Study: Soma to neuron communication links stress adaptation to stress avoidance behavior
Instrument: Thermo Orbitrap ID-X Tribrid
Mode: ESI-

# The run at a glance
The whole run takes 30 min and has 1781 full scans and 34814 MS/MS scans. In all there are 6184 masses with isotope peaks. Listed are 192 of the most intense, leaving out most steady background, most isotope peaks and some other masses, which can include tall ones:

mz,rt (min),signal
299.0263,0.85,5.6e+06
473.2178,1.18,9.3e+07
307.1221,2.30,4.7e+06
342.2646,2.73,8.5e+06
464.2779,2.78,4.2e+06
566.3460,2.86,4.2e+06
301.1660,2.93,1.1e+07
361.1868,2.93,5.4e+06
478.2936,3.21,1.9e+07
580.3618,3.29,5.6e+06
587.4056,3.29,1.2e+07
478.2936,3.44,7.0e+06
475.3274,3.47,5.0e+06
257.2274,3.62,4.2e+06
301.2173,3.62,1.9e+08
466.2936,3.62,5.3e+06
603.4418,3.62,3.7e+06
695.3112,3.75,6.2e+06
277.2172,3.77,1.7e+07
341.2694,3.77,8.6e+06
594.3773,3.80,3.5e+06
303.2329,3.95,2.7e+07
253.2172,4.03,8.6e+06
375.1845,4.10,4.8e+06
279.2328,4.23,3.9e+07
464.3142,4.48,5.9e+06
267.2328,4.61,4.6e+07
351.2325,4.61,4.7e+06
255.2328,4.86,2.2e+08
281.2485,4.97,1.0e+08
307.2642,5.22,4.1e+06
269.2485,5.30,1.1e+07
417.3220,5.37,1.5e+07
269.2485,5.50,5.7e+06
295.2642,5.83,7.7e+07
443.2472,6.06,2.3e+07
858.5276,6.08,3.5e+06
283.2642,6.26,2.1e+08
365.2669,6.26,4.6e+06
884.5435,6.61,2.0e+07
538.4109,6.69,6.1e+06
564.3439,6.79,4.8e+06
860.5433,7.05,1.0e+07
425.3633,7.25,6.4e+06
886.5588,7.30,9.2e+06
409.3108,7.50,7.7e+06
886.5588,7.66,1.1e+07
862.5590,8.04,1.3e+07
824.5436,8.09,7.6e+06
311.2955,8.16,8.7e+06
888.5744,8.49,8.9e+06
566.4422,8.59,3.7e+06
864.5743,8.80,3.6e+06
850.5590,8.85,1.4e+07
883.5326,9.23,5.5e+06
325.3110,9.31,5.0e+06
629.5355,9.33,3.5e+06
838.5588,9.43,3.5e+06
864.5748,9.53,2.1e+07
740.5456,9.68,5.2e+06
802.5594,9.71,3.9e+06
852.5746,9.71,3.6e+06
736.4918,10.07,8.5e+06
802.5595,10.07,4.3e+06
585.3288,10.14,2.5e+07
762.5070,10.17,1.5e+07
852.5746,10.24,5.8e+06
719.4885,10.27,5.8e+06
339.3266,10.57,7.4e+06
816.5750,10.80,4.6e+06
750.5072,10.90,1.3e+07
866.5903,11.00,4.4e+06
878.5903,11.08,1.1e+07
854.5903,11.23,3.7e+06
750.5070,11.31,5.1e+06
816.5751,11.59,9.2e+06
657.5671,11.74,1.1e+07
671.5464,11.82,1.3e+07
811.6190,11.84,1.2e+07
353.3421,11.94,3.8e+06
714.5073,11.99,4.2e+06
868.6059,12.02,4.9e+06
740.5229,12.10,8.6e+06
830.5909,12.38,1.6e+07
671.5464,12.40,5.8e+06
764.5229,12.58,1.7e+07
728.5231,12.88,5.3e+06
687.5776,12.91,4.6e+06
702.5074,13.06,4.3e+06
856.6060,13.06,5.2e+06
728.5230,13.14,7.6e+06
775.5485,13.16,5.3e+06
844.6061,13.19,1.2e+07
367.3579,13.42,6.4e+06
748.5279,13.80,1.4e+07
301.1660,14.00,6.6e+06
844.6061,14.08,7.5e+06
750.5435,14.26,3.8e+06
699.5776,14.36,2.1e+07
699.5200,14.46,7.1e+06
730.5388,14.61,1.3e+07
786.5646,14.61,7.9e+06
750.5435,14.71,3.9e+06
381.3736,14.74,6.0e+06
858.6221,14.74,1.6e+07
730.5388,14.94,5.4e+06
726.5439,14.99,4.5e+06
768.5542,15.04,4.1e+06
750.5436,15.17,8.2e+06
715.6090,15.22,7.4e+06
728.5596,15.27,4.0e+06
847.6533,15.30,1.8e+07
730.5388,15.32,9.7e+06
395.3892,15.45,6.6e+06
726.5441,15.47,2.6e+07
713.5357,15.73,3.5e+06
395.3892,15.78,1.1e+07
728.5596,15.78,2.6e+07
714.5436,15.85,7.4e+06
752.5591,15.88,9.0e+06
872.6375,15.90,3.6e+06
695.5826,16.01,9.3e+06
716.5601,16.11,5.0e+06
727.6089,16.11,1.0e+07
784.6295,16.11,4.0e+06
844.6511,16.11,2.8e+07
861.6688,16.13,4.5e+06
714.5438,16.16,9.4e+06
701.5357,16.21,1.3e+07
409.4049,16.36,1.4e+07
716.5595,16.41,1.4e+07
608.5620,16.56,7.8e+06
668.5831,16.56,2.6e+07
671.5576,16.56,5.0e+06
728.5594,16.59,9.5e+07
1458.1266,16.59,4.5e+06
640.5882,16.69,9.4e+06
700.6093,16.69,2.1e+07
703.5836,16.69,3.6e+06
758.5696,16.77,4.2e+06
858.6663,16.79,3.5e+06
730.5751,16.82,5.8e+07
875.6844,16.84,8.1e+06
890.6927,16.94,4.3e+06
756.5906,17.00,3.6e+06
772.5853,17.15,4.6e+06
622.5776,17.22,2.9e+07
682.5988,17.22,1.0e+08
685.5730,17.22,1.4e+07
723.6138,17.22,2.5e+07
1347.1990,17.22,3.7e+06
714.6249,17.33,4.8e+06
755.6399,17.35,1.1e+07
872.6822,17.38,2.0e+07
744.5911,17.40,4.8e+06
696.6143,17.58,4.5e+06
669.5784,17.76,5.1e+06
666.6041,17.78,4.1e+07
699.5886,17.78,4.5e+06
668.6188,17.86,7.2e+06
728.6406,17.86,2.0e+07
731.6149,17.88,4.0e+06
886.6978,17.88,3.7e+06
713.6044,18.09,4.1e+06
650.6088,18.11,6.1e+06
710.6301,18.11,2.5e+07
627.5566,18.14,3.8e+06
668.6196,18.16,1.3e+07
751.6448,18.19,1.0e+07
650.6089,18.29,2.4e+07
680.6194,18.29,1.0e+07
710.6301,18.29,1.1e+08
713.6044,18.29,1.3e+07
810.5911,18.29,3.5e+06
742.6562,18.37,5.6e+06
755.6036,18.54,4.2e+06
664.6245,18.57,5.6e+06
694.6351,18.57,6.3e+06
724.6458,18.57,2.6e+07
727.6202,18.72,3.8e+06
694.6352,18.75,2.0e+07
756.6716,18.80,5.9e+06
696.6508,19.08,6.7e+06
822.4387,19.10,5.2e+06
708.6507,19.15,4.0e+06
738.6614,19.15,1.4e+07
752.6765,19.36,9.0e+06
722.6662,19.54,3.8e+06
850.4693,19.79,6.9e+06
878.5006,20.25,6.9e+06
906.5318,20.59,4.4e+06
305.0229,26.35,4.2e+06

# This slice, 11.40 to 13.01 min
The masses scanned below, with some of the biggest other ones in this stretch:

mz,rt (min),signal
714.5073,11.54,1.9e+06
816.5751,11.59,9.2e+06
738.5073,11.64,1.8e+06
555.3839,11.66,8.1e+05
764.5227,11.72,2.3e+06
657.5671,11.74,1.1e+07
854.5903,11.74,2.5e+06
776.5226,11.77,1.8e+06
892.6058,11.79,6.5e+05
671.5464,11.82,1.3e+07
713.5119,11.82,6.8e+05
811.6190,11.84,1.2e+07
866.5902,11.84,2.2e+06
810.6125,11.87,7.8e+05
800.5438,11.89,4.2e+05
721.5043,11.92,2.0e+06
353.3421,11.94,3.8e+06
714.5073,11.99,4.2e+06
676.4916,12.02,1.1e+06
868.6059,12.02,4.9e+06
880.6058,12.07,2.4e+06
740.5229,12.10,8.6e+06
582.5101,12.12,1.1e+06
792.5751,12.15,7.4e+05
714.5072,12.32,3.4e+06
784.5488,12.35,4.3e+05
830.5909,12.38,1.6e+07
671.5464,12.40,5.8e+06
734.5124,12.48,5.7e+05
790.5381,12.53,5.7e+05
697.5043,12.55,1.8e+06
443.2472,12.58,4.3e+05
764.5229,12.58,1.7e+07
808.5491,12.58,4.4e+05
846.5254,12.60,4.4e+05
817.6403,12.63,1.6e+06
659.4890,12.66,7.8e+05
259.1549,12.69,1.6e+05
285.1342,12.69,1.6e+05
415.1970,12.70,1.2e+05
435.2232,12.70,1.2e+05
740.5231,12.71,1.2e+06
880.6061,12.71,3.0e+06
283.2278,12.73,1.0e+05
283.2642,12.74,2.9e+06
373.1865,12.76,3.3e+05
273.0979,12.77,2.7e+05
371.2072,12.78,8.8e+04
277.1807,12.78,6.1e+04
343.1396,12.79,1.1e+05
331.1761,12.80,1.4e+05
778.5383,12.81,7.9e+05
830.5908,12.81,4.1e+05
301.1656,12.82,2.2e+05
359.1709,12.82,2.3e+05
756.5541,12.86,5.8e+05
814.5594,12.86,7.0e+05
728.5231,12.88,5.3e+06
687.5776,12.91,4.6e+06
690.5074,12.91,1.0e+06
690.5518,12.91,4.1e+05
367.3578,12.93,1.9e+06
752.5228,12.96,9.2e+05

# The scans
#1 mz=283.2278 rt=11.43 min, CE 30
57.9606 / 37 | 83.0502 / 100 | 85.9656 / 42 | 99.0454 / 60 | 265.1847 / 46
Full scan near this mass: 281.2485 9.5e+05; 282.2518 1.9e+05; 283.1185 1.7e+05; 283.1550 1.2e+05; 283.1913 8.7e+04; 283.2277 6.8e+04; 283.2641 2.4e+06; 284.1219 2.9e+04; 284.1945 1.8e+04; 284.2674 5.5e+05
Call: Tentative composition C17H31O3-. The spectrum may be mixed.
Assigned peaks:
  99.0454: C5H7O2-
  83.0502: C5H7O-

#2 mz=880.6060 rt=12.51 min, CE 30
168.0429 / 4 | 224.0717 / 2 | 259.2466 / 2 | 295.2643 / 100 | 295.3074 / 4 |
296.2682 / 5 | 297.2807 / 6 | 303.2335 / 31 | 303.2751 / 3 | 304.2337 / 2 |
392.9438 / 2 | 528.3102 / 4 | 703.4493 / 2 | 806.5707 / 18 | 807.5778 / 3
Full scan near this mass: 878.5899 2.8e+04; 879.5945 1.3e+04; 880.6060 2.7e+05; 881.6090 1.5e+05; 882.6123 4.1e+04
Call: phosphatidylcholine; PC 19:1_20:4; C47H84NO8P; [M+CH3COO]-. Chain lengths come from the fragments; sn-positions and double-bond positions are open.
Assigned peaks:
  806.5707: C46H81NO8P- loss of C3H6O2
  528.3102: C27H47NO7P-
  303.2335: C20H31O2-
  297.2807: C19H37O2-
  295.2643: C19H35O2-
  168.0429: C4H11NO4P-

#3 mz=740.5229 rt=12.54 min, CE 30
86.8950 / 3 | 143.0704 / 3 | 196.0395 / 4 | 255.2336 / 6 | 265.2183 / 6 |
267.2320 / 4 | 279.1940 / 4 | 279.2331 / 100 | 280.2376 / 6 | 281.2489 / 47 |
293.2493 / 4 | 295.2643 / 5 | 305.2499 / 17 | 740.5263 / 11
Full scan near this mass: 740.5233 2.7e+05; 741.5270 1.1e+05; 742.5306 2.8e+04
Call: Fragments are those of a phosphatidylethanolamine. Mass fits PE 18:1_18:2, C41H76NO8P, as [M-H]-.
Assigned peaks:
  740.5263: C41H75NO8P- (precursor)
  295.2643: C19H35O2-
  293.2493: C19H33O2-
  281.2489: C18H33O2-
  279.2331: C18H31O2-
  255.2336: C16H31O2-

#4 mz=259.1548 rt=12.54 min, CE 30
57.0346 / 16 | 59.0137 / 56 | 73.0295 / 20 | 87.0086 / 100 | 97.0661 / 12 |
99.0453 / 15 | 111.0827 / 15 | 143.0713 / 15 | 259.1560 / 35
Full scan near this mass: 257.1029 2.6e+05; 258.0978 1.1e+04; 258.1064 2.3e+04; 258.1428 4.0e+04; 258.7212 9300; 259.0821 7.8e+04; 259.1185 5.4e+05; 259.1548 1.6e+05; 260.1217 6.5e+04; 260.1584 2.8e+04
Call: Composition C13H23O5-; not identified further.
Assigned peaks:
  259.1560: C13H23O5- (precursor)
  143.0713: C7H11O3-
  99.0453: C5H7O2-
  97.0661: C6H9O-
  87.0086: C3H3O3-
  73.0295: C3H5O2-
  59.0137: C2H3O2-
  57.0346: C3H5O-

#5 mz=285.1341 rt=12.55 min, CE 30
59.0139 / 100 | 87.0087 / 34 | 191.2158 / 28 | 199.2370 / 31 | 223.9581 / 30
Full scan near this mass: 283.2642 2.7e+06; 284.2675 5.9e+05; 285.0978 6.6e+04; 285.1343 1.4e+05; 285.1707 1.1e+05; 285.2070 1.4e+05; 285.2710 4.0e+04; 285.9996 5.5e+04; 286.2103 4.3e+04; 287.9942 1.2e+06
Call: Composition C14H21O6-; not identified further.
Assigned peaks:
  87.0087: C3H3O3-
  59.0139: C2H3O2-

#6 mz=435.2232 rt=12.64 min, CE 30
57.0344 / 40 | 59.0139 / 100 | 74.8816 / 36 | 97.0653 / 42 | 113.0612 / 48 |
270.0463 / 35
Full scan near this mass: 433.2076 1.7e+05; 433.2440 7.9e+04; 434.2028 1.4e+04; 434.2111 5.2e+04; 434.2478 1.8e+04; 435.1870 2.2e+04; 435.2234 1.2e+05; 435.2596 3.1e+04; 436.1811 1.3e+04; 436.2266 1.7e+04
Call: Tentative composition C20H35O10-. A better scan would help confirm this.
Assigned peaks:
  113.0612: C6H9O2-
  97.0653: C6H9O-
  59.0139: C2H3O2-
  57.0344: C3H5O-

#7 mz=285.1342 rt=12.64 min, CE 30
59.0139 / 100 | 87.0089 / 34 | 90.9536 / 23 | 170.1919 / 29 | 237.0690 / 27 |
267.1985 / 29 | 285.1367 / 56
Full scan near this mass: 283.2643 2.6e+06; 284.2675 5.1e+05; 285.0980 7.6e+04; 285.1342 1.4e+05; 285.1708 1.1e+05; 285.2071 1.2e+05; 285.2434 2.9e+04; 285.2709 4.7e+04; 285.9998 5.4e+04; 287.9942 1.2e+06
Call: Tentative composition C14H21O6-. A better scan would help confirm this. The spectrum may be mixed.
Assigned peaks:
  285.1367: C14H21O6- (precursor)
  87.0089: C3H3O3-
  59.0139: C2H3O2-
Ranked candidates:
  2-(3,7-dimethylocta-2,6-dienoxy)-3-hydroxybutanedioic acid, CC(C)=CCCC(C)=CCOC(C(=O)O)C(O)C(=O)O as [M-H]- (6%)
  CC(=O)OC1CCC2CC(=O)CCC2(C)C1O as [M+HCOO]- (4%)
  CC(=O)OC1CC(O)C23CCC(O)CC2C1C(O)OC3 as [M-H]- (3%)
  other (87%)

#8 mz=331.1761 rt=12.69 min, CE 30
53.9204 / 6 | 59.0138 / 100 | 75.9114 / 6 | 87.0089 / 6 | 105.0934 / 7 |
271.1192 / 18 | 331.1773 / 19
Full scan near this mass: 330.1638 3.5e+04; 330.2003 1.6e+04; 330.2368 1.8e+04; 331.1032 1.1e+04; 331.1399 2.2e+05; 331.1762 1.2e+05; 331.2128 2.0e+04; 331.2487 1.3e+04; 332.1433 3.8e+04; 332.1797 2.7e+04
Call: Composition C16H27O7-; not identified further.
Assigned peaks:
  331.1773: C16H27O7- (precursor)
  271.1192: C13H19O6- loss of C3H8O
  87.0089: C3H3O3-
  59.0138: C2H3O2-

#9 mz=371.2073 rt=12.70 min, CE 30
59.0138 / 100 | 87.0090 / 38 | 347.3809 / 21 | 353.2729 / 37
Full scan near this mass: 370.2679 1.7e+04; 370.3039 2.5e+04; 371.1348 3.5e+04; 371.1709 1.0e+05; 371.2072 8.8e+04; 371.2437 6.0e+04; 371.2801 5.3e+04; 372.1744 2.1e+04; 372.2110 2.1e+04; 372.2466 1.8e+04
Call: Composition C19H31O7-; not identified further.
Assigned peaks:
  87.0090: C3H3O3-
  59.0138: C2H3O2-

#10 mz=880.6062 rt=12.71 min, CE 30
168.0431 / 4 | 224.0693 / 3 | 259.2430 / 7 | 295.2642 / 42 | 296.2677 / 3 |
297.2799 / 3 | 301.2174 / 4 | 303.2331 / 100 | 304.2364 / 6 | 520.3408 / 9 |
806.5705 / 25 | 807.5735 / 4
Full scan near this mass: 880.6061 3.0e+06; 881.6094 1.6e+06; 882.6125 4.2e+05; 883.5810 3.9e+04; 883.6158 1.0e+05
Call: Lipid: PC 19:1_20:4 (C47H84NO8P, [M+CH3COO]-).
Assigned peaks:
  806.5705: C46H81NO8P- loss of C3H6O2
  520.3408: C26H51NO7P-
  303.2331: C20H31O2-
  301.2174: C20H29O2-
  295.2642: C19H35O2-
  259.2430: C19H31-
  168.0431: C4H11NO4P-

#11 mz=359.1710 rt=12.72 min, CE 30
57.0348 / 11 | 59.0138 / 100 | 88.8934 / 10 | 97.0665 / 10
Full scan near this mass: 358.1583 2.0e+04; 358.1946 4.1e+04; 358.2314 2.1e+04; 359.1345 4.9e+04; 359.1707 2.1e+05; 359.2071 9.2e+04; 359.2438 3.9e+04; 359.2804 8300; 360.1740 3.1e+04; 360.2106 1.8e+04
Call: Composition C17H27O8-; not identified further.
Assigned peaks:
  97.0665: C6H9O-
  59.0138: C2H3O2-
  57.0348: C3H5O-

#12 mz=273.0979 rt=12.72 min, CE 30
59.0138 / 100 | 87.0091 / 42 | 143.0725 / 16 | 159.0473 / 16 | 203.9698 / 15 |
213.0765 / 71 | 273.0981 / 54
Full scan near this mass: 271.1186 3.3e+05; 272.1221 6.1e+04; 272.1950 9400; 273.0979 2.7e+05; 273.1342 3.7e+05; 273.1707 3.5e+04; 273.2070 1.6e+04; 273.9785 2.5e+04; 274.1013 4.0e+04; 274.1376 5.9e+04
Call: Composition C12H17O7-; not identified further.
Assigned peaks:
  273.0981: C12H17O7- (precursor)
  213.0765: C10H13O5- loss of C2H4O2
  87.0091: C3H3O3-
  59.0138: C2H3O2-

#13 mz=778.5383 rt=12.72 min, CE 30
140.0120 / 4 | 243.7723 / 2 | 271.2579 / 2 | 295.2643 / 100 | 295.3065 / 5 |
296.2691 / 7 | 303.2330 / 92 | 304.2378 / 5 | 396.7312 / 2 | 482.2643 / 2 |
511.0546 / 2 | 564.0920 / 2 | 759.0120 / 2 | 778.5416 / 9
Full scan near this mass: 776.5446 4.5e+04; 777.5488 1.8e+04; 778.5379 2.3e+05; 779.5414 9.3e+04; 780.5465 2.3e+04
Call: Level 3: PE 19:1_20:4 | C44H78NO8P | [M-H]-.
Assigned peaks:
  778.5416: C44H77NO8P- (precursor)
  303.2330: C20H31O2-
  295.2643: C19H35O2-

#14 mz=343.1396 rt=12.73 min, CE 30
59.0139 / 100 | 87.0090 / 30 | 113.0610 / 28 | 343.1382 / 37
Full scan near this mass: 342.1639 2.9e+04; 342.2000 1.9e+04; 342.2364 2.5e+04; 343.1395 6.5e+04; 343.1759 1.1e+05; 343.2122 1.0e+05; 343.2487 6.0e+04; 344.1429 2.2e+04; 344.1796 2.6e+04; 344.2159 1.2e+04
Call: Composition C16H23O8-; not identified further.
Assigned peaks:
  343.1382: C16H23O8- (precursor)
  113.0610: C6H9O2-
  87.0090: C3H3O3-
  59.0139: C2H3O2-

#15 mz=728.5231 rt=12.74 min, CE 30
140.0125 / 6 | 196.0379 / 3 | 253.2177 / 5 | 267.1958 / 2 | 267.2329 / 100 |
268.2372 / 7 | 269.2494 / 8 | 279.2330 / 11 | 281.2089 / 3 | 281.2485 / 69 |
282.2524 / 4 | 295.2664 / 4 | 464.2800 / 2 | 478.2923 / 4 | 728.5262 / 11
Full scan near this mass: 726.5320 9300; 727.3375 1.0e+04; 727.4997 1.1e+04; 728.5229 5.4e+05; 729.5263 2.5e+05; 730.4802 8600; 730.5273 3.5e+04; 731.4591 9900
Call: Lipid: PE 17:1_18:1 (C40H76NO8P, [M-H]-).
Assigned peaks:
  728.5262: C40H75NO8P- (precursor)
  281.2485: C18H33O2-
  279.2330: C18H31O2-
  269.2494: C17H33O2-
  267.2329: C17H31O2-
  253.2177: C16H29O2-
  140.0125: C2H7NO4P-

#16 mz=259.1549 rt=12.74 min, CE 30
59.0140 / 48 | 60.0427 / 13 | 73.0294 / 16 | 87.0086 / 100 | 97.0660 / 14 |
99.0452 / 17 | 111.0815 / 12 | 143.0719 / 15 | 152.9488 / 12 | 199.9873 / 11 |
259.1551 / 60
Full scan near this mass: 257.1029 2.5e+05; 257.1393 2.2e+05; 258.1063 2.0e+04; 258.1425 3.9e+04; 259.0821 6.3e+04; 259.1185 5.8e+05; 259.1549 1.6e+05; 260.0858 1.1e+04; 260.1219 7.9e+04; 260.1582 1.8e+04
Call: Composition C13H23O5-; not identified further.
Assigned peaks:
  259.1551: C13H23O5- (precursor)
  143.0719: C7H11O3-
  111.0815: C7H11O-
  99.0452: C5H7O2-
  97.0660: C6H9O-
  87.0086: C3H3O3-
  73.0294: C3H5O2-
  59.0140: C2H3O2-

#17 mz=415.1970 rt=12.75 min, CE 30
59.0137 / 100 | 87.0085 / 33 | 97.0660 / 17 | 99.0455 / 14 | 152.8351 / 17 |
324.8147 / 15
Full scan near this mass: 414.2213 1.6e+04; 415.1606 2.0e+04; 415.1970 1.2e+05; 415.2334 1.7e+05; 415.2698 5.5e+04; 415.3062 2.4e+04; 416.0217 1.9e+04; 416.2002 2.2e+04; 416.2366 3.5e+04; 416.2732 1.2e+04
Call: Composition C20H31O9-; not identified further.
Assigned peaks:
  99.0455: C5H7O2-
  97.0660: C6H9O-
  87.0085: C3H3O3-
  59.0137: C2H3O2-

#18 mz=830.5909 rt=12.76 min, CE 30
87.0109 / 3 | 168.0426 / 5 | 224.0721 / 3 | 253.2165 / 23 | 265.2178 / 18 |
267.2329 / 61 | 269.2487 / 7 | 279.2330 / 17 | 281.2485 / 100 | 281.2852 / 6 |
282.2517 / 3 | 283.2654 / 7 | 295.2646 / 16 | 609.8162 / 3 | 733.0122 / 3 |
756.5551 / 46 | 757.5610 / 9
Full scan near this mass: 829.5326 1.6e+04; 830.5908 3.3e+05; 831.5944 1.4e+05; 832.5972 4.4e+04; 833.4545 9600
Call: Fragments are those of a phosphatidylcholine. Mass fits PC 17:1_18:1, C43H82NO8P, as [M+CH3COO]-. Double-bond positions are not determined.
Assigned peaks:
  756.5551: C42H79NO8P- loss of C3H6O2
  295.2646: C19H35O2-
  281.2852: C19H37O-
  281.2485: C18H33O2-
  279.2330: C18H31O2-
  269.2487: C17H33O2-
  267.2329: C17H31O2-
  265.2178: C17H29O2-
  253.2165: C16H29O2-
  168.0426: C4H11NO4P-

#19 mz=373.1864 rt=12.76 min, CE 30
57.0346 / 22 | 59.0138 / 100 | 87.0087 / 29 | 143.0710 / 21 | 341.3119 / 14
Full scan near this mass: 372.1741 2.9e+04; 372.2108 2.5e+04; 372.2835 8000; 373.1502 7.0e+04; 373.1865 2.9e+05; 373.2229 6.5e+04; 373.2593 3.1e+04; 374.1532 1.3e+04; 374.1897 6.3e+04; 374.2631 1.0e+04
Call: Composition C18H29O8-; not identified further.
Assigned peaks:
  143.0710: C7H11O3-
  87.0087: C3H3O3-
  59.0138: C2H3O2-
  57.0346: C3H5O-

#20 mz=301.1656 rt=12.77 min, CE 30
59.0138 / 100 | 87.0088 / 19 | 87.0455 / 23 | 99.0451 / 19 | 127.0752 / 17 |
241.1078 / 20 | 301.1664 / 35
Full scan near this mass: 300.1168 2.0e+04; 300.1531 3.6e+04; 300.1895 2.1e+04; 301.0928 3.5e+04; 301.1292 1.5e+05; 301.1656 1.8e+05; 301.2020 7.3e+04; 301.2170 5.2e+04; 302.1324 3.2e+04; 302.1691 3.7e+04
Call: Composition C15H25O6-; not identified further.
Assigned peaks:
  301.1664: C15H25O6- (precursor)
  241.1078: C12H17O5- loss of C3H8O
  99.0451: C5H7O2-
  87.0455: C4H7O2-
  87.0088: C3H3O3-
  59.0138: C2H3O2-

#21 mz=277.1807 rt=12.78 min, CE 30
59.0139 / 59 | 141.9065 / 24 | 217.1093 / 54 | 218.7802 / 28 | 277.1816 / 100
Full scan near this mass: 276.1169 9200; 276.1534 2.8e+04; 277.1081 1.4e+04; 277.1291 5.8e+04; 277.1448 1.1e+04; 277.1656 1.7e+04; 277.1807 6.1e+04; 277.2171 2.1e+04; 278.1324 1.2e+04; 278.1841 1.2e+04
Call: Tentative composition C17H25O3-. The spectrum may be mixed.

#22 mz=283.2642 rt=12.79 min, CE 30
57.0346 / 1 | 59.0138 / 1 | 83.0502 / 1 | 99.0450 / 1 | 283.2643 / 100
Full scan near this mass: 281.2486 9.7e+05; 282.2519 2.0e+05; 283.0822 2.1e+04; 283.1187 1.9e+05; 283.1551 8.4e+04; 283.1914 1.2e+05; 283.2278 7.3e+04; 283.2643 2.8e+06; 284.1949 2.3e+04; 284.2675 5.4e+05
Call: Likely formula C18H36O2 ([M-H]-, ion C18H35O2-).
Assigned peaks:
  283.2643: C18H35O2- (precursor)
  99.0450: C5H7O2-
  83.0502: C5H7O-
  59.0138: C2H3O2-
  57.0346: C3H5O-

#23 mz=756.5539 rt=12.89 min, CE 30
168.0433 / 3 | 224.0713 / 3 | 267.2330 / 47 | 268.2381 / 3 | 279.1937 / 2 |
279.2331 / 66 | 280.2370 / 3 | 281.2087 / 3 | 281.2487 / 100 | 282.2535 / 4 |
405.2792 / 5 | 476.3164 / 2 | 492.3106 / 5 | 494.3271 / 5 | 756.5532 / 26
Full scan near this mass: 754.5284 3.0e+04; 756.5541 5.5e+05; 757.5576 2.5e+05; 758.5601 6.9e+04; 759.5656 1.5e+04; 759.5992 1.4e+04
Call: Likely formula C42H80NO8P ([M-H]-, ion C42H79NO8P-). Class: Glycerophospholipids.
Assigned peaks:
  756.5532: C42H79NO8P- (precursor)
  492.3106: C24H47NO7P-
  405.2792: C28H37O2-
  281.2487: C18H33O2-
  279.2331: C18H31O2-
  267.2330: C17H31O2-

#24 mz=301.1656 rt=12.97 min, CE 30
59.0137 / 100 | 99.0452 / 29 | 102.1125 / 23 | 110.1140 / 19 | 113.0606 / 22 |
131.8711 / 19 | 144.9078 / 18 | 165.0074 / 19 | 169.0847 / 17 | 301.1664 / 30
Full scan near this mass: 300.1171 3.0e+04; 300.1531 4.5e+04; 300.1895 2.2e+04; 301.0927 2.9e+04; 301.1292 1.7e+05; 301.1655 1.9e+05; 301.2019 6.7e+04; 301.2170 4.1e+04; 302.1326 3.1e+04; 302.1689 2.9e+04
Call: Tentative composition C15H25O6-. The spectrum may be mixed.
Assigned peaks:
  301.1664: C15H25O6- (precursor)
  113.0606: C6H9O2-
  99.0452: C5H7O2-
  59.0137: C2H3O2-

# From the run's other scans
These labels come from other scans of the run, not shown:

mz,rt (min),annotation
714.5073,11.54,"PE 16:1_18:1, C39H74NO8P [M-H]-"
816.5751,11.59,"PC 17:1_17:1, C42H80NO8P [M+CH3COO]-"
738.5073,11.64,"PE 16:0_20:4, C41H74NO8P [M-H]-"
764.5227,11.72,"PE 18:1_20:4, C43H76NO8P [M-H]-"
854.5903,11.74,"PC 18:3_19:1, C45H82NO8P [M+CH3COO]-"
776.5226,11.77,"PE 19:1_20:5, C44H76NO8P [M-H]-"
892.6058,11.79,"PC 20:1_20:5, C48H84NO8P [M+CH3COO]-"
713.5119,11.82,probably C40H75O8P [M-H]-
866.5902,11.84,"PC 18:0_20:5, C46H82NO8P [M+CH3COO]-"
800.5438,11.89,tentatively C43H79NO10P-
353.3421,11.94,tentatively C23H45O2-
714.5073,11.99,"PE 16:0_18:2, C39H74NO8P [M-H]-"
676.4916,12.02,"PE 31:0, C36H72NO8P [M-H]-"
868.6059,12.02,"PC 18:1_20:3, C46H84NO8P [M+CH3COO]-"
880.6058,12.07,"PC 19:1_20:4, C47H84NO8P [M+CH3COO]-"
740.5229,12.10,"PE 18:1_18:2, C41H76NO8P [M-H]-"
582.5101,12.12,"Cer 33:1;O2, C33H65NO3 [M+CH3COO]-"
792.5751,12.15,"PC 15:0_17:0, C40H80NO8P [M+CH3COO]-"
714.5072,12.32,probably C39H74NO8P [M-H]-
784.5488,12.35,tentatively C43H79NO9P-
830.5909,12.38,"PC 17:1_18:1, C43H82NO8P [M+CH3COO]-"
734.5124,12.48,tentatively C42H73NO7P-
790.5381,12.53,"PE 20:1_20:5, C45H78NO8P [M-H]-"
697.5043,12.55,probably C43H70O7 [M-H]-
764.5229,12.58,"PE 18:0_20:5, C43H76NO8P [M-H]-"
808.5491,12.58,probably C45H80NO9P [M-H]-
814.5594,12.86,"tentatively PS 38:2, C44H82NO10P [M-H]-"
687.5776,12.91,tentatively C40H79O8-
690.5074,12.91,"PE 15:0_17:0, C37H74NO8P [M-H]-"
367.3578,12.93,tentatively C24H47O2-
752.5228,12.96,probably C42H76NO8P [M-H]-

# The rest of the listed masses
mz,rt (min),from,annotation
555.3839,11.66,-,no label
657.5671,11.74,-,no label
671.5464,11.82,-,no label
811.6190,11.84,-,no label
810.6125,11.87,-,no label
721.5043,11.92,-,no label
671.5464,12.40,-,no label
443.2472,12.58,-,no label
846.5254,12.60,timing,probably [M-H+CH3COONa]- of the molecule that gives 764.5229 (PE 18:0_20:5)
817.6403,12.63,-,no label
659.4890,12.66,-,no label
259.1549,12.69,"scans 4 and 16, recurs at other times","C13H23O5- (perhaps background, or a peak's tail)"
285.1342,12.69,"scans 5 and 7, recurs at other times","C14H21O6- (perhaps background, or a peak's tail)"
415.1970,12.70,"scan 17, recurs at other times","C20H31O9- (perhaps background, or a peak's tail)"
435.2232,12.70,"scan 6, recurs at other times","tentatively C20H35O10- (perhaps background, or a peak's tail)"
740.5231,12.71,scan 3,"PE 18:1_18:2, C41H76NO8P [M-H]-"
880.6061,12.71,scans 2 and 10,"PC 19:1_20:4, C47H84NO8P [M+CH3COO]-"
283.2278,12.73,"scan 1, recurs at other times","tentatively C17H31O3- (the spectrum may be mixed) (perhaps background, or a peak's tail)"
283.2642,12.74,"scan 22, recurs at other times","probably C18H36O2 [M-H]- (perhaps background, or a peak's tail)"
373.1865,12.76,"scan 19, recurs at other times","C18H29O8- (perhaps background, or a peak's tail)"
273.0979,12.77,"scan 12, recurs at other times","C12H17O7- (perhaps background, or a peak's tail)"
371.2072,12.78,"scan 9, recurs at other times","C19H31O7- (perhaps background, or a peak's tail)"
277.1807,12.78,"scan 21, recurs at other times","tentatively C17H25O3- (the spectrum may be mixed) (perhaps background, or a peak's tail)"
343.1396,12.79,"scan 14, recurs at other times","C16H23O8- (perhaps background, or a peak's tail)"
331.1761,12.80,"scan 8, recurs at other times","C16H27O7- (perhaps background, or a peak's tail)"
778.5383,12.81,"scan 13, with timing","PE 19:1_20:4, C44H78NO8P [M-H]-, though it may just be [M+Na-2H]- of the molecule that gives 756.5541 (C42H80NO8P)"
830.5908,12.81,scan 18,"PC 17:1_18:1, C43H82NO8P [M+CH3COO]-"
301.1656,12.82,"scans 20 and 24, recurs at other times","C15H25O6- (perhaps background, or a peak's tail)"
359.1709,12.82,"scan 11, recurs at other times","C17H27O8- (perhaps background, or a peak's tail)"
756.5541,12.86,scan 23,probably C42H80NO8P [M-H]-
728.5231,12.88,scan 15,"PE 17:1_18:1, C40H76NO8P [M-H]-"
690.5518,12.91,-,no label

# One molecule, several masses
- At 12.58 min, 2 masses probably come from one molecule, PE 18:0_20:5 (C43H76NO8P): 764.5229 [M-H]- and 846.5254 [M-H+CH3COONa]-.